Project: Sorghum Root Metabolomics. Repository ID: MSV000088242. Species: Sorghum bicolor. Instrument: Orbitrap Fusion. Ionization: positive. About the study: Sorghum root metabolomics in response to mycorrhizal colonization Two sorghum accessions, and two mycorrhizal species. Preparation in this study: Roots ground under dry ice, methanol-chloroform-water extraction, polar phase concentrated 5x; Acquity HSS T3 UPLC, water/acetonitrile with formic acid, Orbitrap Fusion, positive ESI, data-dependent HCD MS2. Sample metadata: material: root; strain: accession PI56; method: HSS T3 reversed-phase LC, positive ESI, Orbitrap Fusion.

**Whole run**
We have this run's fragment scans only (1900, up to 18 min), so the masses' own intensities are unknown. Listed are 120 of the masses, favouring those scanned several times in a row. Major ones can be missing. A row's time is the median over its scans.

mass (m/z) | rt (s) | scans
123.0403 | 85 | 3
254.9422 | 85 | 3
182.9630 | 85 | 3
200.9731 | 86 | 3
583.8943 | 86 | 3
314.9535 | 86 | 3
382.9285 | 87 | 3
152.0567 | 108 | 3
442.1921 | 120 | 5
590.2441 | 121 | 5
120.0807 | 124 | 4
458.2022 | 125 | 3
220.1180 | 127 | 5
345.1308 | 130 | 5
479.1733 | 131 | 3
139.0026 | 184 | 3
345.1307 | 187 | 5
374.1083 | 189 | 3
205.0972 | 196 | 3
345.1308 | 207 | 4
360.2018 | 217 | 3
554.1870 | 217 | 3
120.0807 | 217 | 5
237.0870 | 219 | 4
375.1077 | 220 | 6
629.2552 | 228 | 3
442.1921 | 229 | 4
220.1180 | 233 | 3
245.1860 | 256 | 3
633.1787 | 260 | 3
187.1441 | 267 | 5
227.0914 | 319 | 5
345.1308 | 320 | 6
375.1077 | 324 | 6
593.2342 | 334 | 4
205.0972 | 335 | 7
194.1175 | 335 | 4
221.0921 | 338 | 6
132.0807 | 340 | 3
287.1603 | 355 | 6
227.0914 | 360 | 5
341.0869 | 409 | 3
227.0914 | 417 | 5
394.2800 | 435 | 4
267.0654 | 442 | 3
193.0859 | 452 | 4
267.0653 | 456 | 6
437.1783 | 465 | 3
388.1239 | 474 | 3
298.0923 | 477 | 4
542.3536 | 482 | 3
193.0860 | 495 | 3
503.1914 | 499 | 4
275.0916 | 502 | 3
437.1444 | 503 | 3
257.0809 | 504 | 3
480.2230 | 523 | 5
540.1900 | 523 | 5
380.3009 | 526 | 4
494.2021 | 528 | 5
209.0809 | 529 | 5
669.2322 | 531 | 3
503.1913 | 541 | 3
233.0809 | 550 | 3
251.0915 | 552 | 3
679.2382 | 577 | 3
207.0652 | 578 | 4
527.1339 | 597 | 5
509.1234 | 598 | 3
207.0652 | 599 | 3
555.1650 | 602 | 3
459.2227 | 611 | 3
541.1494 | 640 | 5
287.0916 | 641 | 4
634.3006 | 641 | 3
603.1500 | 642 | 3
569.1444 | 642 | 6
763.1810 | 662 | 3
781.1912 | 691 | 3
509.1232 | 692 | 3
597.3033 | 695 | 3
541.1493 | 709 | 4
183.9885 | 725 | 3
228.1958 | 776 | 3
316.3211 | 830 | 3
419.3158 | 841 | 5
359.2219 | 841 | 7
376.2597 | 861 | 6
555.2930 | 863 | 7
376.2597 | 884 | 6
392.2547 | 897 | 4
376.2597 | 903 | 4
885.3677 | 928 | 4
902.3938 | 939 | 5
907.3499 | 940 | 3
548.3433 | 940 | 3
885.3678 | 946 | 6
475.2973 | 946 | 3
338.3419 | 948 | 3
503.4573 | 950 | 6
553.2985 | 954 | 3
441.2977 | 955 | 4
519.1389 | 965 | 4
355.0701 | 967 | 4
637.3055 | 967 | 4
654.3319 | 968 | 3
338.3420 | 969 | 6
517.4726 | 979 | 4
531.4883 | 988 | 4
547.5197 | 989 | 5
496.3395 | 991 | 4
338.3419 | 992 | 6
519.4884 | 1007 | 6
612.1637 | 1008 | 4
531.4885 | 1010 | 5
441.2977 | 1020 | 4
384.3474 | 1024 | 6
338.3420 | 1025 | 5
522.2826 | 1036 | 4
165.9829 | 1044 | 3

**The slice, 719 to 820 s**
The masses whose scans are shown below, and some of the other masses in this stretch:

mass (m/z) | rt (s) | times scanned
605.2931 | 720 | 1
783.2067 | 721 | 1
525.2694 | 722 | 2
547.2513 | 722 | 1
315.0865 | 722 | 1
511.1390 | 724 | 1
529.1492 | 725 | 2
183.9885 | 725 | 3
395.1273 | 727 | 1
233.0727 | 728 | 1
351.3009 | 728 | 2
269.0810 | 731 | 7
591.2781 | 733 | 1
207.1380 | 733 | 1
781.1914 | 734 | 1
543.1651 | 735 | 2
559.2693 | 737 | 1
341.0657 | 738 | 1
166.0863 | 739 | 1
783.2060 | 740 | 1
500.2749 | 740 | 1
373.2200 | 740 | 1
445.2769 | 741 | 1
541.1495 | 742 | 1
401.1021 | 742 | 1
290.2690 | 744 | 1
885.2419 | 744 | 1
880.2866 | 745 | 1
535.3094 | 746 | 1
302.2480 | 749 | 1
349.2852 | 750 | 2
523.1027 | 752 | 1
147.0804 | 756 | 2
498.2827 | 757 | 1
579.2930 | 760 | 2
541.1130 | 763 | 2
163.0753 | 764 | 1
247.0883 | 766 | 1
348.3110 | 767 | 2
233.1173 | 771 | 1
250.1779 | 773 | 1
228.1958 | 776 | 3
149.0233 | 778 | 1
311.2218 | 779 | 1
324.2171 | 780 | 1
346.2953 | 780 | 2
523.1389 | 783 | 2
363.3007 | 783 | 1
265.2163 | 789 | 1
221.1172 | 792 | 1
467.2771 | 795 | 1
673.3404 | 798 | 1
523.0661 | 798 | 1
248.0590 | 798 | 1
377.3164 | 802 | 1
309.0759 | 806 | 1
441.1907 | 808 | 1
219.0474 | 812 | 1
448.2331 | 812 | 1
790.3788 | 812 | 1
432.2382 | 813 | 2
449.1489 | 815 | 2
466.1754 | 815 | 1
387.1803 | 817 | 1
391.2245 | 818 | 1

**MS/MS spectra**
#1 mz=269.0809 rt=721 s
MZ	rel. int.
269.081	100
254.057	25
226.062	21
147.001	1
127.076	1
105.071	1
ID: Ion C16H13O4+, likely [M+H]+ of C16H12O4; structure open. Class: Flavonoids.
Possible structures for C16H12O4 [M+H]+ (probability): Trigraecum, COc1cc2c(=O)cc(-c3ccccc3)oc2cc1O: 6% | Tectochrysin, COc1cc(O)c2c(=O)cc(-c3ccccc3)oc2c1: 4% | none of these: 90%
Peaks: 269.081: precursor | 254.057: C15H10O4+• | 226.062: C14H10O3+•

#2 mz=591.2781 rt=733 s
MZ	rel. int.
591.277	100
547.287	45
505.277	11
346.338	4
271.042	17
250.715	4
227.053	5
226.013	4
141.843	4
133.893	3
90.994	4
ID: Ion C29H44NaO11+, likely [M+Na]+ of C29H44O11; structure open.
Peaks: 591.277: precursor | 547.287: C28H44NaO9+ loss of CO2 | 505.277: C28H41O8+ loss of CH3NaO3 | 271.042: C9H12NaO8+

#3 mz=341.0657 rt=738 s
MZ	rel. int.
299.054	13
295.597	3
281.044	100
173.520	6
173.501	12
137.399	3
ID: The ion is C18H13O7+.
Peaks: 299.054: C16H11O6+ loss of C2H2O | 281.044: C16H9O5+ loss of C2H4O2

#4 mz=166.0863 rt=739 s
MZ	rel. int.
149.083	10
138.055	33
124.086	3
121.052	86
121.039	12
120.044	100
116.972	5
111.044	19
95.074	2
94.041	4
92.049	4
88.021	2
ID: [M+H]+ of C9H11NO2; best candidate, uncertain: (NE)-N-[(4-ethoxyphenyl)methylidene]hydroxylamine, CCOc1ccc(C=NO)cc1.
Possible structures for C9H11NO2 [M+H]+ (probability): (NE)-N-[(4-ethoxyphenyl)methylidene]hydroxylamine, CCOc1ccc(C=NO)cc1: 68% | 4-(1-oxidoazetidin-1-ium-1-yl)phenol, [O-][N+]1(c2ccc(O)cc2)CCC1: 5% | none of these: 27%
Peaks: 149.083: C9H11NO+• | 138.055: C7H8NO2+ loss of C2H4 | 121.052: C7H7NO+• | 120.044: C7H6NO+ loss of C2H6O | 111.044: C6H7O2+ loss of C3H5N | 92.049: C6H6N+ loss of C3H6O2

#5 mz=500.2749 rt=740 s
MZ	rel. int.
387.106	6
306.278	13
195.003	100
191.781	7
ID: Ion formula probably C23H44NNaO7P+. Class: Glycerophospholipids.
Peaks: 306.278: C20H36NO+ loss of C3H8NaO6P | 195.003: C3H9NaO6P+

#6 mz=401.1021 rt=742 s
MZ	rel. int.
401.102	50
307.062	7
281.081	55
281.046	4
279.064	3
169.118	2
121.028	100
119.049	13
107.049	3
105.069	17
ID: Ion formula probably C24H17O6+.
Peaks: 401.102: precursor | 281.081: C17H13O4+ loss of C7H4O2 | 121.028: C7H5O2+ | 119.049: C8H7O+ | 105.069: C8H9+

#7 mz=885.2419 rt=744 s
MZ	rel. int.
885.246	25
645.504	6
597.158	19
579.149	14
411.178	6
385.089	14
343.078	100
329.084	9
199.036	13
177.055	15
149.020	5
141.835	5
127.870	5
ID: COc1cc(C=CC(=O)OCC2OC(COC(C)=O)(OC3OC(COC(C)=O)C(OC(C)=O)C(O)C3OC(C)=O)C(OC(=O)C=Cc3ccc(O)c(OC)c3)C2O)ccc1O or a close isomer (C40H46O21, [M+Na]+). Class: Carboxylic acids and derivatives.
Possible structures for C40H46O21 [M+Na]+ (probability): COc1cc(C=CC(=O)OCC2OC(COC(C)=O)(OC3OC(COC(C)=O)C(OC(C)=O)C(O)C3OC(C)=O)C(OC(=O)C=Cc3ccc(O)c(OC)c3)C2O)ccc1O: 17% | COc1cc(C=CC(=O)OCC2OC(COC(C)=O)(OC3OC(COC(C)=O)C(O)C(OC(C)=O)C3OC(C)=O)C(OC(=O)C=Cc3ccc(O)c(OC)c3)C2O)ccc1O: 10% | COc1cc(C=CC(=O)OCC2OC(COC(C)=O)(OC3OC(COC(C)=O)C(OC(C)=O)C(OC(C)=O)C3O)C(OC(=O)C=Cc3ccc(O)c(OC)c3)C2O)ccc1O: 6% | COc1cc(C=CC(=O)OCC2OC(CO)(OC3OC(COC(C)=O)C(OC(C)=O)C(O)C3OC(C)=O)C(OC(=O)C=Cc3ccc(OC(C)=O)c(OC)c3)C2O)ccc1O (in silico): 4% | none of these: 63%
Peaks: 885.246: precursor | 597.158: C30H29O13+ | 579.149: C30H27O12+ | 411.178: C24H27O6+ | 385.089: C18H18NaO8+ | 343.078: C16H16NaO7+ | 329.084: C12H18NaO9+ | 199.036: C10H8NaO3+ | 177.055: C10H9O3+ | 149.020: C6H6NaO3+

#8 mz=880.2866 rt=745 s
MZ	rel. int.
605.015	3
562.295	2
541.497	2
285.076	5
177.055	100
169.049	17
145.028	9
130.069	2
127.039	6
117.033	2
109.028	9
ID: Comes out with scan 7, and the two masses fit one molecule, C40H46O21, as [M+Na]+ there and [M+NH4]+ here. Going by this scan only: [M+NH4]+ of C40H46O21; a weak lead is COc1cc(C=CC(=O)OCC2OC(COC(C)=O)(OC3OC(COC(C)=O)C(O)C(OC(C)=O)C3OC(C)=O)C(OC(=O)C=Cc3ccc(O)c(OC)c3)C2O)ccc1O or something close to it. Class: Carboxylic acids and derivatives.
Peaks: 285.076: C16H13O5+ | 177.055: C10H9O3+ | 169.049: C8H9O4+ | 145.028: C9H5O2+ | 127.039: C6H7O3+ | 109.028: C6H5O2+

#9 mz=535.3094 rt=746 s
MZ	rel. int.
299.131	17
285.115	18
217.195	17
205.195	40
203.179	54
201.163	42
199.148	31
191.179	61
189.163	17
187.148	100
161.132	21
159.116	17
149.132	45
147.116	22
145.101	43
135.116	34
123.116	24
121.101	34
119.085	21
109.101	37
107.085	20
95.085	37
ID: Formula candidates: C30H47O6S+ 0.65. If right, neutral C30H46O6S, [M+H]+. Assuming C30H47O6S+: fragments: 299.131 C15H23O4S+, 285.115 C14H21O4S+, 217.195 C16H25+, 205.195 C15H25+, 203.179 C15H23+, 201.163 C15H21+, 199.148 C15H19+, 191.179 C14H23+, 189.163 C14H21+, 187.148 C14H19+, 161.132 C12H17+, 159.116 C12H15+, 149.132 C11H17+, 147.116 C11H15+, 145.101 C11H13+, 135.116 C10H15+, 123.116 C9H15+, 121.101 C9H13+, 119.085 C9H11+, 109.101 C8H13+, 107.085 C8H11+, 95.085 C7H11+.

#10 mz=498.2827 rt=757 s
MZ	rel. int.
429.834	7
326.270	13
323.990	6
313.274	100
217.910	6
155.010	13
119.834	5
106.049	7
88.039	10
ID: Likely the lipid LPS 16:0 (C22H44NO9P, [M+H]+).
Peaks: 313.274: C19H37O3+ loss of C3H8NO6P | 155.010: C3H8O5P+ | 106.049: C3H8NO3+ | 88.039: C3H6NO2+

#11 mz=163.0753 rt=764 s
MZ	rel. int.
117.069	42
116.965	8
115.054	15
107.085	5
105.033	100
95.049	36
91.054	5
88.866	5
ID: [M+H]+ of C10H10O2; best candidate, uncertain: Allyl benzoate, C=CCOC(=O)c1ccccc1.
Possible structures for C10H10O2 [M+H]+ (probability): Allyl benzoate, C=CCOC(=O)c1ccccc1: 64% | Benzoylacetone, CC(=O)CC(=O)c1ccccc1: 5% | none of these: 31%
Peaks: 117.069: C9H9+ loss of CH2O2 | 115.054: C9H7+ loss of CH4O2 | 107.085: C8H11+ loss of C2O2 | 105.033: C7H5O+ loss of C3H6O | 95.049: C6H7O+ loss of C4H4O | 91.054: C7H7+ loss of C3H4O2

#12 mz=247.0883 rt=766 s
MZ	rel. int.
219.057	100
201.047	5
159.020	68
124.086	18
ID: [M+H]+ of C14H15O2P; best candidate, uncertain: ethyl diphenylphosphinate, CCOP(=O)(c1ccccc1)c1ccccc1. Class: Benzene and substituted derivatives.
Possible structures for C14H15O2P [M+H]+ (probability): ethyl diphenylphosphinate, CCOP(=O)(c1ccccc1)c1ccccc1: 54% | none of these: 46%
Peaks: 219.057: C12H12O2P+ loss of C2H4

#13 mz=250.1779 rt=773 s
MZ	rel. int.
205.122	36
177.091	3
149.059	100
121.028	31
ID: The ion is C13H25NNaO2+. Another ion of the same compound would help confirm this. Much of the strong signal is not assigned to this ion.

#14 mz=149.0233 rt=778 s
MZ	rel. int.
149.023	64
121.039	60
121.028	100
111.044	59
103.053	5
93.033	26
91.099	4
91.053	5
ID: The ion is C8H5O3+. A better scan would help confirm this.
Peaks: 149.023: precursor | 121.028: C7H5O2+ loss of CO | 93.033: C6H5O+ loss of C2O2

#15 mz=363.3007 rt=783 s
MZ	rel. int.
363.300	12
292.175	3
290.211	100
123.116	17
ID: Ion C22H39N2O2+, likely [M+H]+ of C22H38N2O2; structure open.
Possible structures for C22H38N2O2 [M+H]+ (probability): CCOC(=O)C(CCN(CC)CC)(CCN(CC)CC)c1ccccc1: 35% | none of these: 65%
Peaks: 363.300: precursor | 290.211: C18H28NO2+ loss of C4H11N | 123.116: C9H15+

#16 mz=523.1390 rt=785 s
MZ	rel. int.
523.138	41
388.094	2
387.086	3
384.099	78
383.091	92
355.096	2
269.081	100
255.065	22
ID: Ion formula probably C31H23O8+.
Peaks: 523.138: precursor | 384.099: C24H16O5+• | 383.091: C24H15O5+ loss of C7H8O3 | 269.081: C16H13O4+ | 255.065: C15H11O4+

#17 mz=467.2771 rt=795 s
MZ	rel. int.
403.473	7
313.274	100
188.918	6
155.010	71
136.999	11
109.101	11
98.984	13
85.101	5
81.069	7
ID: The ion is C22H44O8P+.
Peaks: 155.010: C3H8O5P+ | 136.999: C3H6O4P+ | 109.101: C8H13+ | 98.984: H4O4P+ | 85.101: C6H13+ | 81.069: C6H9+

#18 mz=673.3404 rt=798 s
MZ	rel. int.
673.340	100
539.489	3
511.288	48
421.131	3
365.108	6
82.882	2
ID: Ion formula probably C31H54NaO14+. Class: Saccharolipids.
Peaks: 673.340: precursor | 421.131: C15H26NaO12+

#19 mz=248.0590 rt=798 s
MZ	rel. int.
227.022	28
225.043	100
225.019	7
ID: Likely siloxane background ion.

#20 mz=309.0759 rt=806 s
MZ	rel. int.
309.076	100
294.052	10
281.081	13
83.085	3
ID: Ion C18H13O5+, likely [M+H]+ of C18H12O5; structure open.
Peaks: 309.076: precursor | 294.052: C17H10O5+• | 281.081: C17H13O4+ loss of CO

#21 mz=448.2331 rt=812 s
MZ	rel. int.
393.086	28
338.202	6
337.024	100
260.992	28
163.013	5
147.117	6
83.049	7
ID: By mass alone: 147.117 C11H15+, 83.049 C5H7O+.

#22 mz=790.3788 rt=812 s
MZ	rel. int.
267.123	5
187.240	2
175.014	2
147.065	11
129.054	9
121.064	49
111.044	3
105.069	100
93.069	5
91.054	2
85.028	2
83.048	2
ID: By mass alone: 147.065 C6H11O4+, 129.054 C6H9O3+, 121.064 C8H9O+, 105.069 C8H9+, 93.069 C7H9+.

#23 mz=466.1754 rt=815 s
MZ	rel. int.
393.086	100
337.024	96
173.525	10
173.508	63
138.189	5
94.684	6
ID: Ion formula probably C19H34NO8P2+. Another ion of the same compound would help confirm this.
Peaks: 393.086: C15H23O8P2+ loss of C4H11N | 337.024: C11H15O8P2+ loss of C8H19N

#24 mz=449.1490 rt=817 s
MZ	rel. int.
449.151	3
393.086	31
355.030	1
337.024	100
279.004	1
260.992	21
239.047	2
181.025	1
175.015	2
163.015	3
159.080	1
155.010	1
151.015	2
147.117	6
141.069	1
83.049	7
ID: Ion C19H31O8P2+, likely [M+H]+ of C19H30O8P2; structure open.

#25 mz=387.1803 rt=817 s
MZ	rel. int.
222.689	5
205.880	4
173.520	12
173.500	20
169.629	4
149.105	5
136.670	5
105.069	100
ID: Ion formula probably C22H27O6+.
Possible structures for C22H26O6 [M+H]+ (probability): Cc1ccc(C2OC3COC(c4ccc(C)cc4)OC3C(C(O)CO)O2)cc1: 47% | none of these: 53%
Peaks: 105.069: C8H9+

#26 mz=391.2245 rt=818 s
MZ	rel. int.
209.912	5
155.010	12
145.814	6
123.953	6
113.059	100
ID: Ion C19H36O6P+, likely [M+H]+ of C19H35O6P; structure open. A better scan would help confirm this.
Peaks: 155.010: C3H8O5P+ | 113.059: C6H9O2+

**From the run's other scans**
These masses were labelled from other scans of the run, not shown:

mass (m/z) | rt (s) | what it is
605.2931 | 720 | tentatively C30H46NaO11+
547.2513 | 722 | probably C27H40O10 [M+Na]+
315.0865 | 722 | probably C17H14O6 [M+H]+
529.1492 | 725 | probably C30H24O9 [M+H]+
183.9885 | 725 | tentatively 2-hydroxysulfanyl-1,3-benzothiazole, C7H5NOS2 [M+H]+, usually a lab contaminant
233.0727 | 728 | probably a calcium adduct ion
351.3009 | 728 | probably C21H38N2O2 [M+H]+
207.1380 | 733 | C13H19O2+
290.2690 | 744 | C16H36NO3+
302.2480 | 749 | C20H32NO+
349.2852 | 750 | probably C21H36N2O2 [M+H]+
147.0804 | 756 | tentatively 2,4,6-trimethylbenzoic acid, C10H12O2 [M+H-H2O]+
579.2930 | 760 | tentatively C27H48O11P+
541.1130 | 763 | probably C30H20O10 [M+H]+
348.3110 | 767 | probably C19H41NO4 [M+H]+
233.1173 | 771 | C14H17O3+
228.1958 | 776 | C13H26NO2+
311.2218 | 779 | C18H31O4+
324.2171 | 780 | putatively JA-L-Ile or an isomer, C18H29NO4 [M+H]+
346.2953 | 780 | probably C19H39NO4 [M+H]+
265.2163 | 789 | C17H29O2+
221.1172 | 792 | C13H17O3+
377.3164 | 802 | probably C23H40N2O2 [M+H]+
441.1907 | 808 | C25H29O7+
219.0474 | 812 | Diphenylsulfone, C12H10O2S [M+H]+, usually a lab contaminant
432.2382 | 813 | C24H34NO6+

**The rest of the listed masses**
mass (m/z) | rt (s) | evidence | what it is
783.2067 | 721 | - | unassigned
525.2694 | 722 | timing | probably [M+H]+ of the molecule that gives 547.2513 (C27H40O10)
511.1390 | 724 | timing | probably [M+H-H2O]+ of the molecule that gives 529.1492 (C30H24O9)
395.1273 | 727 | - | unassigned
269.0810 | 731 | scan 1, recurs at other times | probably C16H12O4 [M+H]+ (perhaps background, or a peak's tail)
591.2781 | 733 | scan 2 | probably C29H44O11 [M+Na]+
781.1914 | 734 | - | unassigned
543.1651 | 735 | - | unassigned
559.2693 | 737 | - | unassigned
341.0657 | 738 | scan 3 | C18H13O7+
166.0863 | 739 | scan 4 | tentatively (NE)-N-[(4-ethoxyphenyl)methylidene]hydroxylamine, C9H11NO2 [M+H]+
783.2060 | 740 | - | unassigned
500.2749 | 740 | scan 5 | tentatively C23H44NNaO7P+
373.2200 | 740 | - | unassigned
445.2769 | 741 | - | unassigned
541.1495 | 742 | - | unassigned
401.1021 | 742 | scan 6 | tentatively C24H17O6+
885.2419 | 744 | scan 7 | COc1cc(C=CC(=O)OCC2OC(COC(C)=O)(OC3OC(COC(C)=O)C(OC(C)=O)C(O)C3OC(C)=O)C(OC(=O)C=Cc3ccc(O)c(OC)c3)C2O)ccc1O or an isomer, C40H46O21 [M+Na]+
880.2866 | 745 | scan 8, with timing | tentatively COc1cc(C=CC(=O)OCC2OC(COC(C)=O)(OC3OC(COC(C)=O)C(O)C(OC(C)=O)C3OC(C)=O)C(OC(=O)C=Cc3ccc(O)c(OC)c3)C2O)ccc1O or an isomer, C40H46O21 [M+NH4]+, though it may just be [M+NH4]+ of the molecule that gives 885.2419 (C40H46O21)
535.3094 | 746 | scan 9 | unassigned
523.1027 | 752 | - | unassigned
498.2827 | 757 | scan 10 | likely LPS 16:0, C22H44NO9P [M+H]+
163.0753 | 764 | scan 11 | tentatively Allyl benzoate, C10H10O2 [M+H]+
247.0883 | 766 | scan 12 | tentatively ethyl diphenylphosphinate, C14H15O2P [M+H]+, usually a lab contaminant
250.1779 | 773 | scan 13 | probably C13H25NNaO2+ (the spectrum may be mixed)
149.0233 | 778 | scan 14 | probably C8H5O3+
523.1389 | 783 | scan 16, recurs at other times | tentatively C31H23O8+ (perhaps background, or a peak's tail)
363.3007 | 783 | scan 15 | probably C22H38N2O2 [M+H]+
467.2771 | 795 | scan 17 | C22H44O8P+
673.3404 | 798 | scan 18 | tentatively C31H54NaO14+
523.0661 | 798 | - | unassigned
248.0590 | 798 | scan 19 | probably a siloxane background ion
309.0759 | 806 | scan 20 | probably C18H12O5 [M+H]+
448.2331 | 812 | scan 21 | unassigned
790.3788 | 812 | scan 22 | unassigned
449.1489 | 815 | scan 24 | probably C19H30O8P2 [M+H]+
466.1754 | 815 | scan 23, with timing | probably [M+NH4]+ of the molecule that gives 449.1489 (C19H30O8P2)
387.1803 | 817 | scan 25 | tentatively C22H27O6+
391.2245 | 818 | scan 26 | probably C19H35O6P [M+H]+

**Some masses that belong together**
- At 722 s, 2 masses probably come from one molecule, C27H40O10: 547.2513 [M+Na]+ and 525.2694 [M+H]+.
- At 725 s, 2 masses probably come from one molecule, C30H24O9: 529.1492 [M+H]+ and 511.1390 [M+H-H2O]+.
- At 815 s, 2 masses probably come from one molecule, C19H30O8P2: 449.1489 [M+H]+ and 466.1754 [M+NH4]+.